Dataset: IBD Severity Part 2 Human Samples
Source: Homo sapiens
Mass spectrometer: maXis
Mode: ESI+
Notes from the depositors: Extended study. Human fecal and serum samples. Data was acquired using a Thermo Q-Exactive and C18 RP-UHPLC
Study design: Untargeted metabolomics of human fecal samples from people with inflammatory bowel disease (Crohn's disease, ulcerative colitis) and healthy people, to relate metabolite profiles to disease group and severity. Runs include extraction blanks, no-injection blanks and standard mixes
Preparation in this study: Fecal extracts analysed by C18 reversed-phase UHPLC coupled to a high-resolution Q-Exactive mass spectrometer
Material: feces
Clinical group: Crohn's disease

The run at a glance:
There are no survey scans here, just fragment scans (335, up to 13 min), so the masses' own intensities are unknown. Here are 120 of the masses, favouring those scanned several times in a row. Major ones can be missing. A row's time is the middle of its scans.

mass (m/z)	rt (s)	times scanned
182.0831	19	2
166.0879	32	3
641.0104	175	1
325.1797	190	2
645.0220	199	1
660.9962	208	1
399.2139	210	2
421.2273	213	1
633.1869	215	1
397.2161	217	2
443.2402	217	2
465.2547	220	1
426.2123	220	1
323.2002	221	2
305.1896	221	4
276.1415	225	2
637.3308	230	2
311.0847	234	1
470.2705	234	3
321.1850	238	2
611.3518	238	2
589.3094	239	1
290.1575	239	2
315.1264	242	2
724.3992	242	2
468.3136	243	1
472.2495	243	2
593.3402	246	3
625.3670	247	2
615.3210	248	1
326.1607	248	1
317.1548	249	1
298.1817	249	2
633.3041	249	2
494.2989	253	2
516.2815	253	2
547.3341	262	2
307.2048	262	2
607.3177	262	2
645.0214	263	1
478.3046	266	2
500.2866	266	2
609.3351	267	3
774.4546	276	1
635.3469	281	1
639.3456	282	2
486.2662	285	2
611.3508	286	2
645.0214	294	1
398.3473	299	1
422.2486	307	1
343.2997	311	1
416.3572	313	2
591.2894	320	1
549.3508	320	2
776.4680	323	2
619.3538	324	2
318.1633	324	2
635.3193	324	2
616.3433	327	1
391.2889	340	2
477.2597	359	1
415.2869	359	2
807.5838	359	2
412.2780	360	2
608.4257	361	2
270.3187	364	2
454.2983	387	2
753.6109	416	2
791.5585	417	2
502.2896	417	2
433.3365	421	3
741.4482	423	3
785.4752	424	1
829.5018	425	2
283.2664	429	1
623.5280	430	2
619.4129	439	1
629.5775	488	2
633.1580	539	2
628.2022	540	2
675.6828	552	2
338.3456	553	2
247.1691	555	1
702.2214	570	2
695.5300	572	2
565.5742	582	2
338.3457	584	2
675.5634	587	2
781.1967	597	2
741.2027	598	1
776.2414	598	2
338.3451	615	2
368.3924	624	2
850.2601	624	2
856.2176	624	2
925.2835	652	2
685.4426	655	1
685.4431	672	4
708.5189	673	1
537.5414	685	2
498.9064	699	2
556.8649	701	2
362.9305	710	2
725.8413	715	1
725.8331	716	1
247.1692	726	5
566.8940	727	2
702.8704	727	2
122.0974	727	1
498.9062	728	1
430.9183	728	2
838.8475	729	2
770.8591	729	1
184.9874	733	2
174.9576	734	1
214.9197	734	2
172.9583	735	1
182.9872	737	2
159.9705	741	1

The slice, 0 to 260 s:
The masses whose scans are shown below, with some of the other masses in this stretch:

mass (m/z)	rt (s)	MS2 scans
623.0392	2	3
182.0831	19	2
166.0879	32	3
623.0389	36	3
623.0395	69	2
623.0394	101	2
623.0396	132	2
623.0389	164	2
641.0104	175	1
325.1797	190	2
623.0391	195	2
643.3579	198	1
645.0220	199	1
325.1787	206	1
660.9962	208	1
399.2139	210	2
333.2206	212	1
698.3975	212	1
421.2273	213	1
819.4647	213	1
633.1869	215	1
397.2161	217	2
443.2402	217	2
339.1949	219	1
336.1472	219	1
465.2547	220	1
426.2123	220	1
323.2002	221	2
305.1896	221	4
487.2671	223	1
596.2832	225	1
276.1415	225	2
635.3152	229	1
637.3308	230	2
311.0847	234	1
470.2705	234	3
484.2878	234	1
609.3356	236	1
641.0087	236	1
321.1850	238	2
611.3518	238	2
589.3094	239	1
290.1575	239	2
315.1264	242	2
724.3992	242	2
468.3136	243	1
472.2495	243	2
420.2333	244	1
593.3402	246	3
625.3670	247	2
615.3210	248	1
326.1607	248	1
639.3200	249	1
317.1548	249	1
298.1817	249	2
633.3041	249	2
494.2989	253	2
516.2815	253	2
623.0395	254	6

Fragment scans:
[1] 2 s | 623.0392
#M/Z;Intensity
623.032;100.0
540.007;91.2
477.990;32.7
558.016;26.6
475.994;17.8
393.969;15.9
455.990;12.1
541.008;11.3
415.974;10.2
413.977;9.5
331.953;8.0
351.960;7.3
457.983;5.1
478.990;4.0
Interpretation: Reads as inorganic or metal-containing ion. This scan alone may not settle the call. Estimated probability 0.74.

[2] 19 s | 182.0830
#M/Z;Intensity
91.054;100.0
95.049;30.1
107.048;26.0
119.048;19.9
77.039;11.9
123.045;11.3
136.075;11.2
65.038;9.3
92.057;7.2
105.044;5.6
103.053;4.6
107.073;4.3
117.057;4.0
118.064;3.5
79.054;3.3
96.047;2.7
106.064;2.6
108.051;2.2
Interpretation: Tentatively Tyrosine, NC(Cc1ccc(O)cc1)C(=O)O (C9H11NO3, [M+H]+). Estimated probability 0.62. Class: Carboxylic acids and derivatives.
Chance of each structure for C9H11NO3 [M+H]+: Tyrosine, NC(Cc1ccc(O)cc1)C(=O)O: 62%; none of these: 38%
Fragment ions: m/z 65.038 C5H5+; m/z 77.039 C6H5+; m/z 91.054 C7H7+; m/z 95.049 C6H7O+; m/z 103.053 C8H7+; m/z 107.048 C7H7O+; m/z 119.048 C8H7O+; m/z 123.045 C7H7O2+; m/z 136.075 C8H10NO+

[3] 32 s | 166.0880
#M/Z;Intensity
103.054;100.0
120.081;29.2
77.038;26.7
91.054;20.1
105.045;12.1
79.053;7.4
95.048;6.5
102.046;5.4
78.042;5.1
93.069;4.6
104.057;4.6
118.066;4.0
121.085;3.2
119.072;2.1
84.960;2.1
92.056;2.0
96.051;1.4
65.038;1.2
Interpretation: Tentatively Phenylalanine, NC(Cc1ccccc1)C(=O)O (C9H11NO2, [M+H]+). Estimated probability 0.67.
Chance of each structure for C9H11NO2 [M+H]+: Phenylalanine, NC(Cc1ccccc1)C(=O)O: 67%; none of these: 33%
Fragment ions: m/z 77.038 C6H5+; m/z 79.053 C6H7+; m/z 91.054 C7H7+; m/z 93.069 C7H9+; m/z 95.048 C6H7O+; m/z 103.054 C8H7+; m/z 118.066 C8H8N+; m/z 120.081 C8H10N+

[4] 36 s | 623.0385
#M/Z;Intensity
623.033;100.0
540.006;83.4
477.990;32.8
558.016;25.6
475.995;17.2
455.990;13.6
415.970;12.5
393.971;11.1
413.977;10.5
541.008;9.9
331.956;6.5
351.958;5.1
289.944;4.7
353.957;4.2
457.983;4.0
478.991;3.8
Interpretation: Reads as inorganic or metal-containing ion. This scan alone may not settle the call. Estimated probability 0.76.

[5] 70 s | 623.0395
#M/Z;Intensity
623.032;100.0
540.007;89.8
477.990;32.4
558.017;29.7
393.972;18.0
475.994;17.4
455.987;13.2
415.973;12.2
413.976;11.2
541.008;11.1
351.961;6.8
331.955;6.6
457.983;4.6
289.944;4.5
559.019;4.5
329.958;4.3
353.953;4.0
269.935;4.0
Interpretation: Reads as inorganic or metal-containing ion. This scan alone may not settle the call. Estimated probability 0.75.

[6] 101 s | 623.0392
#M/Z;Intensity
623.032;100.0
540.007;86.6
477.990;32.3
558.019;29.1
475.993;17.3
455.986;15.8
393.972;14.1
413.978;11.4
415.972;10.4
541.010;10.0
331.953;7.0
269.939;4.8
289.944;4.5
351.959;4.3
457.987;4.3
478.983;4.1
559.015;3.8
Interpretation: Reads as inorganic or metal-containing ion. This scan alone may not settle the call. Estimated probability 0.76.

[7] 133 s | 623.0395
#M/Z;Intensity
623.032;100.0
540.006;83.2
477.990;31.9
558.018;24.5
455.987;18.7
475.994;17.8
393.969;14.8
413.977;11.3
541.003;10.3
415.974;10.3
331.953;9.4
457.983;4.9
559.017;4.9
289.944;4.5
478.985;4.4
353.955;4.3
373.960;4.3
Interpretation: Reads as inorganic or metal-containing ion. This scan alone may not settle the call. Estimated probability 0.74.

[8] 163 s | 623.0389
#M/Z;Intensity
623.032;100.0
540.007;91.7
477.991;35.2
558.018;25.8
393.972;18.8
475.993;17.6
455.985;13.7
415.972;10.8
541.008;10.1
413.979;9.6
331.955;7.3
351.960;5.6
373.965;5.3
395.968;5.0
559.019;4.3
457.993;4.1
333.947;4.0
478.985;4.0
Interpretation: Reads as inorganic or metal-containing ion. This scan alone may not settle the call. Estimated probability 0.73.

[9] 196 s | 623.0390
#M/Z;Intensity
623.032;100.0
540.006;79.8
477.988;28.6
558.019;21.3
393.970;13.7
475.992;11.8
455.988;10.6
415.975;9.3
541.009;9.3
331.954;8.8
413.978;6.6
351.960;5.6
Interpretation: Reads as inorganic or metal-containing ion. This scan alone may not settle the call. Estimated probability 0.76.

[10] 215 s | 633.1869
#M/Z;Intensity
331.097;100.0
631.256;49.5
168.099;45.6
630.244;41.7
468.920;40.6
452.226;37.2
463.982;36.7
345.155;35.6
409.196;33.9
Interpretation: The ion is C28H34NaO15+. This scan alone may not settle the call.

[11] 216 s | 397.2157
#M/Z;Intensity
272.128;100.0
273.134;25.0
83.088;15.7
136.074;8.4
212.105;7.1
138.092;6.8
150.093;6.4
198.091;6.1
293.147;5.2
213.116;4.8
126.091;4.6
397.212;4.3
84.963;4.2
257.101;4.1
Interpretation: Ion formula probably C23H29N2O4+. This scan alone may not settle the call. Estimated probability 0.88.
Fragment ions: m/z 126.091 C7H12NO+; m/z 136.074 C8H10NO+; m/z 138.092 C8H12NO+; m/z 198.091 C13H12NO+; m/z 212.105 C14H14NO+; m/z 272.128 C16H18NO3+; m/z 293.147 C15H21N2O4+; m/z 397.212 C23H29N2O4+ precursor

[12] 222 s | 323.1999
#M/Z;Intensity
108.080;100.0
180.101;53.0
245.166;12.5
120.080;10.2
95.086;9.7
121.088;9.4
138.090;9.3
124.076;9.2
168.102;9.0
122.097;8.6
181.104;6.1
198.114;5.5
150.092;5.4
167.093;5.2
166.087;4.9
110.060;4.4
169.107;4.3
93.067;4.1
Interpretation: Ion formula probably C17H27N2O4+. This spectrum alone may not be enough to confirm it. Estimated probability 0.63.
Fragment ions: m/z 93.067 C2H9N2O2+; m/z 95.086 C7H11+; m/z 108.080 C7H10N+; m/z 110.060 C6H8NO+; m/z 120.080 C8H10N+; m/z 122.097 C8H12N+; m/z 124.076 C7H10NO+; m/z 138.090 C8H12NO+; m/z 150.092 C9H12NO+; m/z 166.087 C9H12NO2+; m/z 168.102 C9H14NO2+; m/z 180.101 C10H14NO2+; m/z 245.166 C15H21N2O+

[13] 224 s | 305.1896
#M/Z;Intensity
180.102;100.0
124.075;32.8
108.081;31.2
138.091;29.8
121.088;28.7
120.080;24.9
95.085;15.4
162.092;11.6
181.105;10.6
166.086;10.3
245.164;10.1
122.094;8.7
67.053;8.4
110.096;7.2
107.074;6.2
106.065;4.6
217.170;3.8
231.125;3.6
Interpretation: Ion formula probably C17H25N2O3+. Estimated probability 0.66.
Fragment ions: m/z 67.053 C5H7+; m/z 95.085 C7H11+; m/z 106.065 C7H8N+; m/z 108.081 C7H10N+; m/z 110.096 C7H12N+; m/z 120.080 C8H10N+; m/z 124.075 C7H10NO+; m/z 138.091 C8H12NO+; m/z 162.092 C10H12NO+; m/z 166.086 C9H12NO2+; m/z 180.102 C10H14NO2+; m/z 245.164 C15H21N2O+

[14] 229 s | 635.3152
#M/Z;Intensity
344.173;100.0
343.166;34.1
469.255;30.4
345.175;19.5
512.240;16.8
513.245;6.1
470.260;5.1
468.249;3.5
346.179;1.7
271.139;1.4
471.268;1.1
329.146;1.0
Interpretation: Ion formula probably C34H43N4O8+. Estimated probability 0.53.
Fragment ions: m/z 344.173 C22H22N3O+

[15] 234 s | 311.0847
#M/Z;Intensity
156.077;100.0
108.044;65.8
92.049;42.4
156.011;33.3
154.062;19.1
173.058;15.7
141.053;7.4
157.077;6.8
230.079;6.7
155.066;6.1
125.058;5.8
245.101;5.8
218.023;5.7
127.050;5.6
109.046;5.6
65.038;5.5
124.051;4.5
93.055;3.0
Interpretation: Tentatively Sulfadimethoxine, COc1cc(NS(=O)(=O)c2ccc(N)cc2)nc(OC)n1 (C12H14N4O4S, [M+H]+). This scan alone may not settle the call. Estimated probability 0.70.
Chance of each structure for C12H14N4O4S [M+H]+: Sulfadimethoxine, COc1cc(NS(=O)(=O)c2ccc(N)cc2)nc(OC)n1: 70%; Sulfadoxine, COc1ncnc(NS(=O)(=O)c2ccc(N)cc2)c1OC: 7%; sulphamoprine, COc1cc(OC)nc(NS(=O)(=O)c2ccc(N)cc2)n1: 5%; none of these: 18%
Fragment ions: m/z 65.038 C5H5+; m/z 92.049 C6H6N+; m/z 108.044 C6H6NO+; m/z 124.051 C5H6N3O+; m/z 127.050 C5H7N2O2+; m/z 141.053 C7H9O3+; m/z 156.011 C6H6NO2S+; m/z 156.077 C6H10N3O2+; m/z 218.023 C6H8N3O4S+; m/z 245.101 C12H13N4O2+

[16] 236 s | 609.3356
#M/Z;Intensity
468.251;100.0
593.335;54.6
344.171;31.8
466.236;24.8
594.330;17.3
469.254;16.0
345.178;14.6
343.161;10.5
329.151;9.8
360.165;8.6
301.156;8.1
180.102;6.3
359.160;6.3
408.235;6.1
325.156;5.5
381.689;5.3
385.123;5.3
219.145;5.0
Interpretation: C33H45N4O7+; most likely C33H44N4O7 as [M+H]+. No structure assigned. This scan alone may not settle the call. Estimated probability 0.77.
Fragment ions: m/z 180.102 C10H14NO2+; m/z 385.123 C21H21O7+; m/z 408.235 C22H34NO6+

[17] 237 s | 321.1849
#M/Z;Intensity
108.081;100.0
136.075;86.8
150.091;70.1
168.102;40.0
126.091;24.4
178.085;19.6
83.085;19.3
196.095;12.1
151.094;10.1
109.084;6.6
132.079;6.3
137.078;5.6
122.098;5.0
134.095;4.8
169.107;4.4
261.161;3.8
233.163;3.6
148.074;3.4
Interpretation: Ion formula probably C17H25N2O4+. This scan alone may not settle the call. Estimated probability 0.67.
Fragment ions: m/z 83.085 C6H11+; m/z 108.081 C7H10N+; m/z 122.098 C8H12N+; m/z 126.091 C7H12NO+; m/z 132.079 C9H10N+; m/z 134.095 C9H12N+; m/z 136.075 C8H10NO+; m/z 150.091 C9H12NO+; m/z 168.102 C9H14NO2+; m/z 178.085 C10H12NO2+; m/z 196.095 C10H14NO3+

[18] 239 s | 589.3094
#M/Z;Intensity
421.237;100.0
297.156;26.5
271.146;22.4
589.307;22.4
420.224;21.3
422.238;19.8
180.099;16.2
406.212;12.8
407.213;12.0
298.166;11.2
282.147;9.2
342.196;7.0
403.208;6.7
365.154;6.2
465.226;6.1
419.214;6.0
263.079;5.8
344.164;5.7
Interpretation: C33H41N4O6+; most likely C33H40N4O6 as [M+H]+. No structure assigned. This scan alone may not settle the call. Estimated probability 0.78.
Chance of each structure for C33H40N4O6 [M+H]+: C=CC1=C(C)C(CC2=NC(=Cc3[nH]c(CC4NC(=O)C(C)=C4CC)c(C)c3CCC(=O)O)C(CCC(=O)O)=C2C)NC1=O: 42%; none of these: 58%
Fragment ions: m/z 263.079 C16H11N2O2+; m/z 342.196 C23H24N3+; m/z 344.164 C23H22NO2+; m/z 365.154 C26H21O2+; m/z 419.214 C22H31N2O6+; m/z 420.224 C25H30N3O3+; m/z 465.226 C28H33O6+

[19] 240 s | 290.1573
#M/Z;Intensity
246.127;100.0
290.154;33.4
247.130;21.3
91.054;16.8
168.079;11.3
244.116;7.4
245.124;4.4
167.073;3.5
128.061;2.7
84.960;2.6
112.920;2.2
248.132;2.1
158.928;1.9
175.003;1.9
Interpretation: Ion formula probably C20H20NO+. Estimated probability 0.88.
Fragment ions: m/z 91.054 C7H7+; m/z 168.079 C12H10N+; m/z 246.127 C18H16N+; m/z 290.154 C20H20NO+ precursor

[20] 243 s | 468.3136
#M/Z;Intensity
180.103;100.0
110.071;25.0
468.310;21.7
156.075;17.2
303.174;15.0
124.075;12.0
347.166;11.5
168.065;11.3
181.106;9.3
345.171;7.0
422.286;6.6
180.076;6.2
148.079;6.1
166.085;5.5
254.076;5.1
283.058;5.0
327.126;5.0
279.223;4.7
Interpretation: Ion formula probably C24H42N3O6+. This scan alone may not settle the call. Estimated probability 0.85.
Chance of each structure for C24H41N3O6 [M+H]+: O=C(O)CCCCCCCCCCCCCCCC(O)C(=O)NC(Cc1cnc[nH]1)C(=O)O (in silico): 8%; CCCCCCCCC1OOC(CCCCCCCC(=O)NC(Cc2cnc[nH]2)C(=O)O)O1 (in silico): 4%; none of these: 88%
Fragment ions: m/z 110.071 C5H8N3+; m/z 124.075 C7H10NO+; m/z 156.075 C6H10N3O2+; m/z 166.085 C9H12NO2+; m/z 168.065 C8H10NO3+; m/z 180.076 C8H10N3O2+; m/z 180.103 C10H14NO2+; m/z 254.076 C10H12N3O5+; m/z 468.310 C24H42N3O6+ precursor

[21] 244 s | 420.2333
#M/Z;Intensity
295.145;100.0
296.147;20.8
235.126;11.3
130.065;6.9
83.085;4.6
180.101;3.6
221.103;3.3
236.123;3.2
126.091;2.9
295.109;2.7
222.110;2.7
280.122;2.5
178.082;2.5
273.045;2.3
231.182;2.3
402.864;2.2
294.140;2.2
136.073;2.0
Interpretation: Ion formula probably C25H30N3O3+. This scan alone may not settle the call. Estimated probability 0.68.
Fragment ions: m/z 83.085 C6H11+; m/z 130.065 C9H8N+

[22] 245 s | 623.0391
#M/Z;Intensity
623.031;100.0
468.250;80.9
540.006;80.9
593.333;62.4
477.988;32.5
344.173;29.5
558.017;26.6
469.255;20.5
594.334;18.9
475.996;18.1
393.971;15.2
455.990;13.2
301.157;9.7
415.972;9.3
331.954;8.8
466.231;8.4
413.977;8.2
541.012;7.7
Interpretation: Reads as inorganic or metal-containing ion. This scan alone may not settle the call. Estimated probability 0.78.

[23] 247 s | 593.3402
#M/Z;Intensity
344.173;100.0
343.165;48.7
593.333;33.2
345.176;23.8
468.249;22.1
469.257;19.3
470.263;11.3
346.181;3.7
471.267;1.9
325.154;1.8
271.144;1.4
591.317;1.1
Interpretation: C33H45N4O6+; most likely C33H44N4O6 as [M+H]+. No structure assigned. Estimated probability 0.88.
Chance of each structure for C33H44N4O6 [M+H]+: CCC1=C(C)C(=O)NC1CC1=NC(=Cc2[nH]c(CC3NC(=O)C(CC)C3C)c(C)c2CCC(=O)O)C(CCC(=O)O)=C1C (in silico): 12%; CCC=C(C)C(Cc1[nH]c(C=C2N=C(CC3NC(=O)C(C)=C3CC)C(C)=C2CCC(=O)O)c(CCC(=O)O)c1C)NC=O: 4%; none of these: 84%
Fragment ions: m/z 344.173 C22H22N3O+; m/z 469.257 C28H37O6+; m/z 593.333 C33H45N4O6+ precursor

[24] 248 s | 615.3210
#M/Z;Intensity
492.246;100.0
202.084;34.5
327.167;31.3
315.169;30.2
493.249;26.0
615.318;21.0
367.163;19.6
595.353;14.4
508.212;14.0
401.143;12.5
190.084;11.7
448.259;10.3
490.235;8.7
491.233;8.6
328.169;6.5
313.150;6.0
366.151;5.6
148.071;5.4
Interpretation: Comes out with scan 23, and together they fit one molecule, C33H44N4O6, as [M+H]+ there and [M+Na]+ here. Tentatively Urobilinogen, CCC1=C(C)C(Cc2[nH]c(Cc3[nH]c(CC4NC(=O)C(C)=C4CC)c(C)c3CCC(=O)O)c(CCC(=O)O)c2C)NC1=O (C33H44N4O6, [M+Na]+). Estimated probability 0.51.
Chance of each structure for C33H44N4O6 [M+Na]+: Urobilinogen, CCC1=C(C)C(Cc2[nH]c(Cc3[nH]c(CC4NC(=O)C(C)=C4CC)c(C)c3CCC(=O)O)c(CCC(=O)O)c2C)NC1=O: 51%; CCC1=C(C)C(Cc2[nH]c(Cc3[nH]c(CC4NC(=O)C(CC)=C4C)c(C)c3CCC(=O)O)c(CCC(=O)O)c2C)NC1=O: 7%; none of these: 42%

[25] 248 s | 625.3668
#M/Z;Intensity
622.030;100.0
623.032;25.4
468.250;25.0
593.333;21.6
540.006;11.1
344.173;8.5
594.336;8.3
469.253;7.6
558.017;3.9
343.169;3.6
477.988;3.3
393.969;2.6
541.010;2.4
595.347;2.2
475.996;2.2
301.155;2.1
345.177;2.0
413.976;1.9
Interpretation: The ion is C34H49N4O7+. This scan alone may not settle the call. Much of the strong signal is not assigned to this ion.

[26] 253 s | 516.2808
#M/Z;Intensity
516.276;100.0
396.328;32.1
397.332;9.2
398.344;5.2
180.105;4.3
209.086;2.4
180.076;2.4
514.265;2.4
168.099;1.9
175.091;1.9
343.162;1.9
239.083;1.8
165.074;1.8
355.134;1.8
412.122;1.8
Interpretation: Ion formula probably C27H43NNaO5S+. Another ion of the same compound would help confirm this.

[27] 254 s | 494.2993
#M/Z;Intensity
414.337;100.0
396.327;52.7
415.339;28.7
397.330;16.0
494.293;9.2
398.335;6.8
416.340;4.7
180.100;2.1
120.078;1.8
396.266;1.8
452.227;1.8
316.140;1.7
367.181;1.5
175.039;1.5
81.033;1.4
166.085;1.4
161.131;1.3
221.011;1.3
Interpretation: C27H44NO5S+; most likely C27H43NO5S as [M+H]+. No structure assigned. Estimated probability 0.80.
Fragment ions: m/z 396.327 C27H42NO+; m/z 414.337 C27H44NO2+; m/z 494.293 C27H44NO5S+ precursor

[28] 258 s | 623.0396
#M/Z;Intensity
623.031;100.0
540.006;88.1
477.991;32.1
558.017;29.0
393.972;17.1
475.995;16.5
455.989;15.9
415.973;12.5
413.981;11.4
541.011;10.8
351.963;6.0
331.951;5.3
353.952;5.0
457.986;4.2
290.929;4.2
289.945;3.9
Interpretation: Reads as inorganic or metal-containing ion. This scan alone may not settle the call. Estimated probability 0.74.

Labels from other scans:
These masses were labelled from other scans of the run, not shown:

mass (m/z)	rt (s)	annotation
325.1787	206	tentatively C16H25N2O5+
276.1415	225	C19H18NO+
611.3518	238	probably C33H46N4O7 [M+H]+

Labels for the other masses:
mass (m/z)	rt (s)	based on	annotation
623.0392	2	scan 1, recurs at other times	probably an inorganic or metal-containing ion (perhaps background, or a peak's tail)
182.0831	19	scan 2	tentatively Tyrosine, C9H11NO3 [M+H]+
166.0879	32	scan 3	tentatively Phenylalanine, C9H11NO2 [M+H]+
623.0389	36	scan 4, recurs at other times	probably an inorganic or metal-containing ion (perhaps background, or a peak's tail)
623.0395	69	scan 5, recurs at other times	probably an inorganic or metal-containing ion (perhaps background, or a peak's tail)
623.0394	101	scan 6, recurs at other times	probably an inorganic or metal-containing ion (perhaps background, or a peak's tail)
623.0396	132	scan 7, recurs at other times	probably an inorganic or metal-containing ion (perhaps background, or a peak's tail)
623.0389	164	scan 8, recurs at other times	probably an inorganic or metal-containing ion (perhaps background, or a peak's tail)
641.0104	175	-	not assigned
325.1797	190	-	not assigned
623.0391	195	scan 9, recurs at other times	probably an inorganic or metal-containing ion (perhaps background, or a peak's tail)
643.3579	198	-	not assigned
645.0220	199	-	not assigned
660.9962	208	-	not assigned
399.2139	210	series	likely a PEG-type polymer or detergent, one of a series 44.026 Da apart in neutral mass
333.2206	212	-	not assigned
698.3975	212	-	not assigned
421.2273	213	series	likely a PEG-type polymer or detergent, one of a series 44.026 Da apart in neutral mass
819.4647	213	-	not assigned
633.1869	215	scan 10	probably C28H34NaO15+
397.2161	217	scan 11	tentatively C23H29N2O4+
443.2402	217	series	likely a PEG-type polymer or detergent, one of a series 44.026 Da apart in neutral mass
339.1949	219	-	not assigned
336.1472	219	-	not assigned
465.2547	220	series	likely a PEG-type polymer or detergent, one of a series 44.026 Da apart in neutral mass
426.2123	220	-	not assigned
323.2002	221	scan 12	tentatively C17H27N2O4+
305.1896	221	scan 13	tentatively C17H25N2O3+
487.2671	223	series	likely a PEG-type polymer or detergent, one of a series 44.026 Da apart in neutral mass
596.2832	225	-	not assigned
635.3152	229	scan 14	tentatively C34H43N4O8+
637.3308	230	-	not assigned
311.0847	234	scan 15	tentatively Sulfadimethoxine, C12H14N4O4S [M+H]+, often an added standard
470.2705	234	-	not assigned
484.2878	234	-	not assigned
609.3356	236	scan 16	probably C33H44N4O7 [M+H]+
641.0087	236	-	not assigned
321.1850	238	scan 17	tentatively C17H25N2O4+
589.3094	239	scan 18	probably C33H40N4O6 [M+H]+
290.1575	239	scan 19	tentatively C20H20NO+
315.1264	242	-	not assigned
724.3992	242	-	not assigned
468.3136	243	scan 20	tentatively C24H42N3O6+
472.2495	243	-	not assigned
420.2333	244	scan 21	tentatively C25H30N3O3+
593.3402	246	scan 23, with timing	probably [M+H]+ of the molecule that gives 615.3210 (tentatively Urobilinogen)
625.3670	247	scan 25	probably C34H49N4O7+ (the spectrum may be mixed)
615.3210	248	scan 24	tentatively Urobilinogen, C33H44N4O6 [M+Na]+
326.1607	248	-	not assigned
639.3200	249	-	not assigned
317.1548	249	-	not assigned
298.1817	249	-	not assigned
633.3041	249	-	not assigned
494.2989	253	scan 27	probably C27H43NO5S [M+H]+
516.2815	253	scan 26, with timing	probably [M+Na]+ of the molecule that gives 494.2989 (C27H43NO5S)
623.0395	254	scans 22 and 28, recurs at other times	probably an inorganic or metal-containing ion (perhaps background, or a peak's tail)

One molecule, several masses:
- At 248 s, 2 masses probably come from one molecule, tentatively Urobilinogen (C33H44N4O6): 615.3210 [M+Na]+ and 593.3402 [M+H]+.
- At 253 s, 2 masses probably come from one molecule, C27H43NO5S: 494.2989 [M+H]+ and 516.2815 [M+Na]+.